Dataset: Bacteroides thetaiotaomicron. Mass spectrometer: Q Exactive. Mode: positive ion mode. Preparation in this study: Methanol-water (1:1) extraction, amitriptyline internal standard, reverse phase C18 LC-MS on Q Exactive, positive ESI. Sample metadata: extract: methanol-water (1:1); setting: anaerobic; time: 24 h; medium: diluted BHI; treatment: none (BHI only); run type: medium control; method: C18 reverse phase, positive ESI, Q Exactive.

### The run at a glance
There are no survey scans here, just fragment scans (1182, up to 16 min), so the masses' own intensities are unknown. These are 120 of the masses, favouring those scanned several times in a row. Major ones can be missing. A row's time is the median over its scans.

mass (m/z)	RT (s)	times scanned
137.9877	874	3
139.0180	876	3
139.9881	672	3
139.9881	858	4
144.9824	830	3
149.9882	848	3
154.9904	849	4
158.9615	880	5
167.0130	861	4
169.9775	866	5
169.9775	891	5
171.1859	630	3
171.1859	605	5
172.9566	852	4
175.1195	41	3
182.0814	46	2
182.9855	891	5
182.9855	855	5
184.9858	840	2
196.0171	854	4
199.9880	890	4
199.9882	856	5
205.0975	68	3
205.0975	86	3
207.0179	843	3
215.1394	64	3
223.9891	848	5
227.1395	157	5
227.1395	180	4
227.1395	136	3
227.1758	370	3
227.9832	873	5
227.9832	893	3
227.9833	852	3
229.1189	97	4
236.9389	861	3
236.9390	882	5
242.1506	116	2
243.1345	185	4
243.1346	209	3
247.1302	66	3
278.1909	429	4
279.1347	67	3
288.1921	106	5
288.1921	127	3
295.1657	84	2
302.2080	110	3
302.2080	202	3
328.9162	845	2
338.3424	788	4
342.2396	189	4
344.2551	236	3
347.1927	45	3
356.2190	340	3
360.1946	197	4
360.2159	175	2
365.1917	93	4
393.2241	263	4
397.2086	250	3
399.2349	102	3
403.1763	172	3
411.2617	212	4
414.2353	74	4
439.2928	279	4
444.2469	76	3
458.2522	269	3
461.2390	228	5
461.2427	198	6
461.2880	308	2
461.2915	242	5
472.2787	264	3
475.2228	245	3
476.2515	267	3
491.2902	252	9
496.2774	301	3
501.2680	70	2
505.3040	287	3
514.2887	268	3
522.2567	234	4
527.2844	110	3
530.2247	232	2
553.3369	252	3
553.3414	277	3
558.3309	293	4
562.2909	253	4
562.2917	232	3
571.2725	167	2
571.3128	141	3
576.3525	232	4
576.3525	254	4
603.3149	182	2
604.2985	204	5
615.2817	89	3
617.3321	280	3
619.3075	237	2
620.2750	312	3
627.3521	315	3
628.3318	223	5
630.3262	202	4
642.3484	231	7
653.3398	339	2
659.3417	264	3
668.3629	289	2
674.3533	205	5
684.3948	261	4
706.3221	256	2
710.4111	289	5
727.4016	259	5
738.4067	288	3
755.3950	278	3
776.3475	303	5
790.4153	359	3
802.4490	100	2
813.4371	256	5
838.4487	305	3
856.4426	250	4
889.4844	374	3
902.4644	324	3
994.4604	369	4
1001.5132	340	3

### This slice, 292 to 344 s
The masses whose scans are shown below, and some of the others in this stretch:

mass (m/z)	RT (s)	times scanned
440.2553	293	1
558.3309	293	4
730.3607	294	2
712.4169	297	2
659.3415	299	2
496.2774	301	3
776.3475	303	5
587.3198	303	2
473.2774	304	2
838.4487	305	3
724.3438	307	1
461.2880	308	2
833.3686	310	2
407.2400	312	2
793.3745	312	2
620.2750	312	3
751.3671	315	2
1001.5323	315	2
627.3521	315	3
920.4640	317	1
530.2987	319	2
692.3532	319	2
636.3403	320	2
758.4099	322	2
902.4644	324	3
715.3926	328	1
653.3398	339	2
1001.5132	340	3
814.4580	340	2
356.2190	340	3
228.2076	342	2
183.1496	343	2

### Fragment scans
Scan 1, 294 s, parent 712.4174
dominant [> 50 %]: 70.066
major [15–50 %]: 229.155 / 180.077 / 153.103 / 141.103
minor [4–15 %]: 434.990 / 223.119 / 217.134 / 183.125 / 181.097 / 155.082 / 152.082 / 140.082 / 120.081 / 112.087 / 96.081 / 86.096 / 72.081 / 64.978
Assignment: By mass alone: 155.082 C7H11N2O2+, 153.103 C8H13N2O+, 152.082 C7H10N3O+, 141.103 C7H13N2O+, 140.082 C6H10N3O+, 120.081 C8H10N+, 112.087 C5H10N3+, 96.081 C6H10N+, 86.096 C5H12N+, 72.081 C4H10N+, 70.066 C4H8N+. Commonly read as 70.066 (proline immonium), though other structures fit. No formula scored well. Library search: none.

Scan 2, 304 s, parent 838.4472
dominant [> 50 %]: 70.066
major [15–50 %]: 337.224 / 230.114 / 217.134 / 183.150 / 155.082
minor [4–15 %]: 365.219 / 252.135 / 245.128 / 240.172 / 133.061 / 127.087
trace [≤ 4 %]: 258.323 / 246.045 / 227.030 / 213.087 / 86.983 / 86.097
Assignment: Tentatively CCC(C)C(NC(=O)C1CCCN1C(=O)CNC(=O)C1CCCN1C(=O)C(Cc1ccccc1)NC(=O)C1CCCN1)C(=O)N1CCCC1C(=O)NC(CC(N)=O)C(=O)O or a related isomer (C41H59N9O10, [M+H]+). Likely class: Peptidomimetics.
Possible structures for C41H59N9O10 [M+H]+ (probability):
  CCC(C)C(NC(=O)C1CCCN1C(=O)CNC(=O)C1CCCN1C(=O)C(Cc1ccccc1)NC(=O)C1CCCN1)C(=O)N1CCCC1C(=O)NC(CC(N)=O)C(=O)O 42%
  CC(C)CC(NC(=O)C1CCCN1C(=O)CNC(=O)C1CCCN1C(=O)C(Cc1ccccc1)NC(=O)C1CCCN1)C(=O)N1CCCC1C(=O)NC(CC(N)=O)C(=O)O (in silico) 3%
  none of these 55%
Peaks:
  m/z 252.135 C12H18N3O3+
  m/z 245.128 C14H17N2O2+
  m/z 240.172 C12H22N3O2+
  m/z 230.114 C9H16N3O4+
  m/z 217.134 C13H17N2O+
  m/z 183.150 C10H19N2O+
  m/z 155.082 C7H11N2O2+
  m/z 133.061 C4H9N2O3+
  m/z 127.087 C6H11N2O+
  m/z 70.066 C4H8N+

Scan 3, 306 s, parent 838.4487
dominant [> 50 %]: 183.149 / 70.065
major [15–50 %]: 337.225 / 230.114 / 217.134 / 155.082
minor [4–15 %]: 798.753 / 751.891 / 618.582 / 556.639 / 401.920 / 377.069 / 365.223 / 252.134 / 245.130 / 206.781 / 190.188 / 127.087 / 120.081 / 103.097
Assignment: Tentatively CCC(C)C(NC(=O)C1CCCN1C(=O)CNC(=O)C1CCCN1C(=O)C(Cc1ccccc1)NC(=O)C1CCCN1)C(=O)N1CCCC1C(=O)NC(CC(N)=O)C(=O)O or a related isomer (C41H59N9O10, [M+H]+). Likely class: Peptidomimetics.
Possible structures for C41H59N9O10 [M+H]+ (probability):
  CCC(C)C(NC(=O)C1CCCN1C(=O)CNC(=O)C1CCCN1C(=O)C(Cc1ccccc1)NC(=O)C1CCCN1)C(=O)N1CCCC1C(=O)NC(CC(N)=O)C(=O)O 42%
  CC(C)CC(NC(=O)C1CCCN1C(=O)CNC(=O)C1CCCN1C(=O)C(Cc1ccccc1)NC(=O)C1CCCN1)C(=O)N1CCCC1C(=O)NC(CC(N)=O)C(=O)O (in silico) 3%
  none of these 55%
Peaks:
  m/z 377.069 C10H13N6O10+
  m/z 365.223 C23H29N2O2+
  m/z 252.134 C12H18N3O3+
  m/z 230.114 C9H16N3O4+
  m/z 217.134 C13H17N2O+
  m/z 183.149 C10H19N2O+
  m/z 155.082 C7H11N2O2+
  m/z 127.087 C6H11N2O+
  m/z 120.081 C8H10N+
  m/z 70.065 C4H8N+

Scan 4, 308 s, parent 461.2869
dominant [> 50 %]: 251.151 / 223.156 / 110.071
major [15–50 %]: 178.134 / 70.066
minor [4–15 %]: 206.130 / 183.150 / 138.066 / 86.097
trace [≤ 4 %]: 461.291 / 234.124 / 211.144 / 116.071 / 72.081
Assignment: By mass alone: 138.066 C6H8N3O+, 110.071 C5H8N3+, 86.097 C5H12N+, 70.066 C4H8N+. Commonly read as 110.071 (histidine immonium), 70.066 (proline immonium), though other structures fit. No formula scored well. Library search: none.

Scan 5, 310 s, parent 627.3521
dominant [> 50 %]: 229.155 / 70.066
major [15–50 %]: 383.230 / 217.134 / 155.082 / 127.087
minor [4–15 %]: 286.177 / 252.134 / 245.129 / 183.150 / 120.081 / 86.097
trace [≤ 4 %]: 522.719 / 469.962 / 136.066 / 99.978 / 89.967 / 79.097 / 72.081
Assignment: Likely Isoleucine, L-prolyl-phenylalanyl-prolylglycyl-prolyl-, CCC(C)C(NC(=O)C1CCCN1C(=O)CNC(=O)C1CCCN1C(=O)C(Cc1ccccc1)NC(=O)C1CCCN1)C(=O)O or a close isomer (C32H46N6O7, [M+H]+). Likely class: Polypeptides.
Peaks:
  m/z 383.230 C18H31N4O5+
  m/z 286.177 C13H24N3O4+
  m/z 252.134 C12H18N3O3+
  m/z 245.129 C14H17N2O2+
  m/z 229.155 C11H21N2O3+
  m/z 217.134 C13H17N2O+
  m/z 183.150 C10H19N2O+
  m/z 155.082 C7H11N2O2+
  m/z 127.087 C6H11N2O+
  m/z 120.081 C8H10N+
  m/z 86.097 C5H12N+
  m/z 70.066 C4H8N+

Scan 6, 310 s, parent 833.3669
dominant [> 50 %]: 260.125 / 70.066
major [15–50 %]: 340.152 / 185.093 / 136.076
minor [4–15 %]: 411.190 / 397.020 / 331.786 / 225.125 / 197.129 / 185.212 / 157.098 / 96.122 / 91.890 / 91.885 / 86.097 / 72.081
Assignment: Ion formula C37H53N8O14+; adduct and structure open. Likely class: Polypeptides. This scan alone may not settle the call.
Peaks:
  m/z 411.190 C19H23N8O3+
  m/z 260.125 C10H18N3O5+
  m/z 197.129 C10H17N2O2+
  m/z 157.098 C7H13N2O2+
  m/z 136.076 C8H10NO+
  m/z 86.097 C5H12N+
  m/z 72.081 C4H10N+
  m/z 70.066 C4H8N+

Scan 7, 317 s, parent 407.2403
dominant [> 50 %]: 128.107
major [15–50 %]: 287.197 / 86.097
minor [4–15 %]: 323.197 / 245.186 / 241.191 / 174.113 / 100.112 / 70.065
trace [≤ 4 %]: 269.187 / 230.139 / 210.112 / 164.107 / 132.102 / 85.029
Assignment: By mass alone: 174.113 C8H16NO3+, 128.107 C7H14NO+, 86.097 C5H12N+. Commonly read as 86.097 (leucine or isoleucine immonium), though other structures fit. Formula candidates: C18H35N2O8+, score 0.25. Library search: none.

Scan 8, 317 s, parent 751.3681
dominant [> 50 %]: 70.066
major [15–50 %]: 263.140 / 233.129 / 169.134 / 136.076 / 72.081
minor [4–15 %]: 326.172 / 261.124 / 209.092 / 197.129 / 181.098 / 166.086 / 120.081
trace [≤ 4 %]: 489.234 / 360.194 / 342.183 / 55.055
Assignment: Tentatively CC(C)C(NC(=O)C1CCCN1C(=O)C(N)Cc1ccc(O)cc1)C(=O)NC(CCC(=O)O)C(=O)N1CCCC1C(=O)NC(Cc1ccccc1)C(=O)O or a related isomer (C38H50N6O10, [M+H]+). Likely class: Carboxylic acids and derivatives.
Peaks:
  m/z 326.172 C15H24N3O5+
  m/z 263.140 C14H19N2O3+
  m/z 261.124 C14H17N2O3+
  m/z 233.129 C13H17N2O2+
  m/z 209.092 C10H13N2O3+
  m/z 197.129 C10H17N2O2+
  m/z 181.098 C9H13N2O2+
  m/z 169.134 C9H17N2O+
  m/z 166.086 C9H12NO2+
  m/z 136.076 C8H10NO+
  m/z 120.081 C8H10N+
  m/z 72.081 C4H10N+
  m/z 70.066 C4H8N+

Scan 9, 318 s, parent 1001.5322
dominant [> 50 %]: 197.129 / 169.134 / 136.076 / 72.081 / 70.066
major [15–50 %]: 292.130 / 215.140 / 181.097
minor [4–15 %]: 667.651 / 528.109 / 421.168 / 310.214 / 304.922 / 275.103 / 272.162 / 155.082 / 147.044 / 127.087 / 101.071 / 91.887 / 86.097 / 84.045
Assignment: Likely CC(C)CC(NC(=O)C(NC(=O)C1CCCN1C(=O)C(CCC(=O)O)NC(=O)C(CCC(N)=O)NC(=O)C(N)Cc1ccc(O)cc1)C(C)C)C(=O)NCC(=O)N1CCCC1C(=O)NC(C(=O)O)C(C)C or a close isomer (C47H72N10O14, [M+H]+). Likely class: Carboxylic acids and derivatives.
Peaks:
  m/z 292.130 C14H18N3O4+
  m/z 275.103 C14H15N2O4+
  m/z 272.162 C13H18N7+
  m/z 215.140 C10H19N2O3+
  m/z 197.129 C10H17N2O2+
  m/z 181.097 C9H13N2O2+
  m/z 169.134 C9H17N2O+
  m/z 155.082 C7H11N2O2+
  m/z 147.044 C9H7O2+
  m/z 136.076 C8H10NO+
  m/z 127.087 C6H11N2O+
  m/z 101.071 C4H9N2O+
  m/z 86.097 C5H12N+
  m/z 84.045 C4H6NO+
  m/z 72.081 C4H10N+
  m/z 70.066 C4H8N+

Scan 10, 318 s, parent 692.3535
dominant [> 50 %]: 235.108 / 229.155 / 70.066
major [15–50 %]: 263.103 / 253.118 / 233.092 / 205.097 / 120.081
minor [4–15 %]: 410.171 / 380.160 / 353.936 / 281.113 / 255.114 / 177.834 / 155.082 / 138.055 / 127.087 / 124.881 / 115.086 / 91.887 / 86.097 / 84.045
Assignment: Best ion formula, uncertain: C33H50N5O11+. This scan alone may not settle the call.
Peaks:
  m/z 410.171 C22H24N3O5+
  m/z 380.160 C21H22N3O4+
  m/z 281.113 C13H17N2O5+
  m/z 263.103 C13H15N2O4+
  m/z 255.114 C15H15N2O2+
  m/z 253.118 C12H17N2O4+
  m/z 235.108 C12H15N2O3+
  m/z 233.092 C12H13N2O3+
  m/z 229.155 C11H21N2O3+
  m/z 205.097 C11H13N2O2+
  m/z 155.082 C7H11N2O2+
  m/z 138.055 C7H8NO2+
  m/z 127.087 C6H11N2O+
  m/z 120.081 C8H10N+
  m/z 115.086 C5H11N2O+
  m/z 86.097 C5H12N+
  m/z 84.045 C4H6NO+
  m/z 70.066 C4H8N+

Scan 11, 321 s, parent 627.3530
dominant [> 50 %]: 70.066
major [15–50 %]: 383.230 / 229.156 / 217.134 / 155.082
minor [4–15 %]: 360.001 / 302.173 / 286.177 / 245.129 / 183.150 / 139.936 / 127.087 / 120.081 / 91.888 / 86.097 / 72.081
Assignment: Likely Isoleucine, L-prolyl-phenylalanyl-prolylglycyl-prolyl-, CCC(C)C(NC(=O)C1CCCN1C(=O)CNC(=O)C1CCCN1C(=O)C(Cc1ccccc1)NC(=O)C1CCCN1)C(=O)O or a close isomer (C32H46N6O7, [M+H]+). Likely class: Polypeptides.
Peaks:
  m/z 383.230 C18H31N4O5+
  m/z 286.177 C13H24N3O4+
  m/z 245.129 C14H17N2O2+
  m/z 229.156 C11H21N2O3+
  m/z 217.134 C13H17N2O+
  m/z 183.150 C10H19N2O+
  m/z 155.082 C7H11N2O2+
  m/z 127.087 C6H11N2O+
  m/z 120.081 C8H10N+
  m/z 86.097 C5H12N+
  m/z 72.081 C4H10N+
  m/z 70.066 C4H8N+

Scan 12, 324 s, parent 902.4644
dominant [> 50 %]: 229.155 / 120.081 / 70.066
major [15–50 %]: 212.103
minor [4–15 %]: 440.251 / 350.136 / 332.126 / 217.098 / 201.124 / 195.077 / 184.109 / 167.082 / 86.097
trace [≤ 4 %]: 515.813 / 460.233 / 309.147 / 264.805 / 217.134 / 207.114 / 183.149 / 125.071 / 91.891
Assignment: Tentatively CCC(C)C(NC(=O)C1CCCN1C(=O)C(CC(N)=O)NC(=O)C1CCCN1C(=O)C(NC(=O)C(CC(=O)O)NC(=O)C(CO)NC(=O)C(N)Cc1ccccc1)C(C)CC)C(=O)O or a related isomer (C42H63N9O13, [M+H]+). Likely class: Peptidomimetics.
Possible structures for C42H63N9O13 [M+H]+ (probability):
  CCC(C)C(NC(=O)C1CCCN1C(=O)C(CC(N)=O)NC(=O)C1CCCN1C(=O)C(NC(=O)C(CC(=O)O)NC(=O)C(CO)NC(=O)C(N)Cc1ccccc1)C(C)CC)C(=O)O 28%
  CCC(C)C(NC(=O)C(CC(=O)O)NC(=O)C(CO)NC(=O)C(N)Cc1ccccc1)C(=O)N1CCCC1C(=O)NC(CC(N)=O)C(=O)N1CCCC1C(=O)NC(CC(C)C)C(=O)O (in silico) 3%
  none of these 69%
Peaks:
  m/z 229.155 C11H21N2O3+
  m/z 217.098 C12H13N2O2+
  m/z 212.103 C9H14N3O3+
  m/z 201.124 C9H17N2O3+
  m/z 195.077 C9H11N2O3+
  m/z 184.109 C8H14N3O2+
  m/z 167.082 C8H11N2O2+
  m/z 120.081 C8H10N+
  m/z 86.097 C5H12N+
  m/z 70.066 C4H8N+

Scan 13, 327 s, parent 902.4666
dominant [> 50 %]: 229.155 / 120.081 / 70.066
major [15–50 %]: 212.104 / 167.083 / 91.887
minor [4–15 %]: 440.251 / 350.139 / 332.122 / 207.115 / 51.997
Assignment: Tentatively CCC(C)C(NC(=O)C1CCCN1C(=O)C(CC(N)=O)NC(=O)C1CCCN1C(=O)C(NC(=O)C(CC(=O)O)NC(=O)C(CO)NC(=O)C(N)Cc1ccccc1)C(C)CC)C(=O)O or a related isomer (C42H63N9O13, [M+H]+). Likely class: Peptidomimetics.
Possible structures for C42H63N9O13 [M+H]+ (probability):
  CCC(C)C(NC(=O)C1CCCN1C(=O)C(CC(N)=O)NC(=O)C1CCCN1C(=O)C(NC(=O)C(CC(=O)O)NC(=O)C(CO)NC(=O)C(N)Cc1ccccc1)C(C)CC)C(=O)O 28%
  CCC(C)C(NC(=O)C(CC(=O)O)NC(=O)C(CO)NC(=O)C(N)Cc1ccccc1)C(=O)N1CCCC1C(=O)NC(CC(N)=O)C(=O)N1CCCC1C(=O)NC(CC(C)C)C(=O)O (in silico) 3%
  none of these 69%
Peaks:
  m/z 332.122 C12H14N9O3+
  m/z 229.155 C11H21N2O3+
  m/z 212.104 C9H14N3O3+
  m/z 167.083 C8H11N2O2+
  m/z 120.081 C8H10N+
  m/z 70.066 C4H8N+

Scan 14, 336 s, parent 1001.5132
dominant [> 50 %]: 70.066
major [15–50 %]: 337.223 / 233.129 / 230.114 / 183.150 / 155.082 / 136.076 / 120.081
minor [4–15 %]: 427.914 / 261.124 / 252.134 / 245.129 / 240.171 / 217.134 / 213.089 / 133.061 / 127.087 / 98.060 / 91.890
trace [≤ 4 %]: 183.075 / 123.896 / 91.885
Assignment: Tentatively CCC(C)C(NC(=O)C1CCCN1C(=O)CNC(=O)C1CCCN1C(=O)C(Cc1ccccc1)NC(=O)C1CCCN1C(=O)C(N)Cc1ccc(O)cc1)C(=O)N1CCCC1C(=O)NC(CC(N)=O)C(=O)O or a related isomer (C50H68N10O12, [M+H]+).
Possible structures for C50H68N10O12 [M+H]+ (probability):
  CCC(C)C(NC(=O)C1CCCN1C(=O)CNC(=O)C1CCCN1C(=O)C(Cc1ccccc1)NC(=O)C1CCCN1C(=O)C(N)Cc1ccc(O)cc1)C(=O)N1CCCC1C(=O)NC(CC(N)=O)C(=O)O 41%
  none of these 59%
Peaks:
  m/z 261.124 C14H17N2O3+
  m/z 252.134 C12H18N3O3+
  m/z 245.129 C14H17N2O2+
  m/z 240.171 C12H22N3O2+
  m/z 233.129 C13H17N2O2+
  m/z 230.114 C9H16N3O4+
  m/z 217.134 C13H17N2O+
  m/z 213.089 C10H9N6+
  m/z 183.150 C10H19N2O+
  m/z 155.082 C7H11N2O2+
  m/z 136.076 C8H10NO+
  m/z 133.061 C4H9N2O3+
  m/z 127.087 C6H11N2O+
  m/z 120.081 C8H10N+
  m/z 98.060 C5H8NO+
  m/z 70.066 C4H8N+

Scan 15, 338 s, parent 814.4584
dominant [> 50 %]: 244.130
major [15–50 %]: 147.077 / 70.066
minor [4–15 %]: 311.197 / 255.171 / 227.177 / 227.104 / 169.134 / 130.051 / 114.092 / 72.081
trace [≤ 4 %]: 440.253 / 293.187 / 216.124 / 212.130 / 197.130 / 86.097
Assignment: Best ion formula, uncertain: C37H64N7O13+.
Peaks:
  m/z 255.171 C13H23N2O3+
  m/z 244.130 C10H18N3O4+
  m/z 227.177 C12H23N2O2+
  m/z 169.134 C9H17N2O+
  m/z 147.077 C5H11N2O3+
  m/z 130.051 C5H8NO3+
  m/z 114.092 C6H12NO+
  m/z 72.081 C4H10N+
  m/z 70.066 C4H8N+

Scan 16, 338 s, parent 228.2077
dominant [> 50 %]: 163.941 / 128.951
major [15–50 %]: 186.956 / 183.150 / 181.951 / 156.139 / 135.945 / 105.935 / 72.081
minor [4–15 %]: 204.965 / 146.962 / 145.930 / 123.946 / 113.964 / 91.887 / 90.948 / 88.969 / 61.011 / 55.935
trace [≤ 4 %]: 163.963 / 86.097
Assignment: Best ion formula, uncertain: C12H26N3O+. This scan alone may not settle the call. Much of the strong signal is not assigned to this ion.

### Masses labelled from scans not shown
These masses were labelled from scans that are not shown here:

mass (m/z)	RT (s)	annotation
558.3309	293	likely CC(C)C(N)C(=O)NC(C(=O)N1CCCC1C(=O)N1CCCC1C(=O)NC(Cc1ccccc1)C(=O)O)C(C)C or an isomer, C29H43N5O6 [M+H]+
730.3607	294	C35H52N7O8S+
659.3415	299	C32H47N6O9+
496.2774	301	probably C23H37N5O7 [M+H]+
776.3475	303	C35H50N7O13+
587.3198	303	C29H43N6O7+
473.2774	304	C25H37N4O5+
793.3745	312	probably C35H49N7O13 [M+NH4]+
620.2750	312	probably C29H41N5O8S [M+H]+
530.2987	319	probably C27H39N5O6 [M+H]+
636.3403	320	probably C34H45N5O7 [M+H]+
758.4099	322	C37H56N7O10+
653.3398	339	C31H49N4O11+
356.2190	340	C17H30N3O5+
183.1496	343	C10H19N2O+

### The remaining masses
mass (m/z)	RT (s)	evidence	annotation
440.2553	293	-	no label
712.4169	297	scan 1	no label
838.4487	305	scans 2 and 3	tentatively CCC(C)C(NC(=O)C1CCCN1C(=O)CNC(=O)C1CCCN1C(=O)C(Cc1ccccc1)NC(=O)C1CCCN1)C(=O)N1CCCC1C(=O)NC(CC(N)=O)C(=O)O or an isomer, C41H59N9O10 [M+H]+
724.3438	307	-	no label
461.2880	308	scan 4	no label
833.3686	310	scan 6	probably C37H53N8O14+
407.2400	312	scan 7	no label
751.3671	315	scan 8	tentatively CC(C)C(NC(=O)C1CCCN1C(=O)C(N)Cc1ccc(O)cc1)C(=O)NC(CCC(=O)O)C(=O)N1CCCC1C(=O)NC(Cc1ccccc1)C(=O)O or an isomer, C38H50N6O10 [M+H]+
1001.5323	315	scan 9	likely CC(C)CC(NC(=O)C(NC(=O)C1CCCN1C(=O)C(CCC(=O)O)NC(=O)C(CCC(N)=O)NC(=O)C(N)Cc1ccc(O)cc1)C(C)C)C(=O)NCC(=O)N1CCCC1C(=O)NC(C(=O)O)C(C)C or an isomer, C47H72N10O14 [M+H]+
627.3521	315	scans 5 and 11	likely Isoleucine, L-prolyl-phenylalanyl-prolylglycyl-prolyl- or an isomer, C32H46N6O7 [M+H]+
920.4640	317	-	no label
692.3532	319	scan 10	tentatively C33H50N5O11+
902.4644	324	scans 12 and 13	tentatively CCC(C)C(NC(=O)C1CCCN1C(=O)C(CC(N)=O)NC(=O)C1CCCN1C(=O)C(NC(=O)C(CC(=O)O)NC(=O)C(CO)NC(=O)C(N)Cc1ccccc1)C(C)CC)C(=O)O or an isomer, C42H63N9O13 [M+H]+
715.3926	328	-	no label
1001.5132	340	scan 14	tentatively CCC(C)C(NC(=O)C1CCCN1C(=O)CNC(=O)C1CCCN1C(=O)C(Cc1ccccc1)NC(=O)C1CCCN1C(=O)C(N)Cc1ccc(O)cc1)C(=O)N1CCCC1C(=O)NC(CC(N)=O)C(=O)O or an isomer, C50H68N10O12 [M+H]+
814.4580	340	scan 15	tentatively C37H64N7O13+
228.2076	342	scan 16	tentatively C12H26N3O+ (the spectrum may be mixed)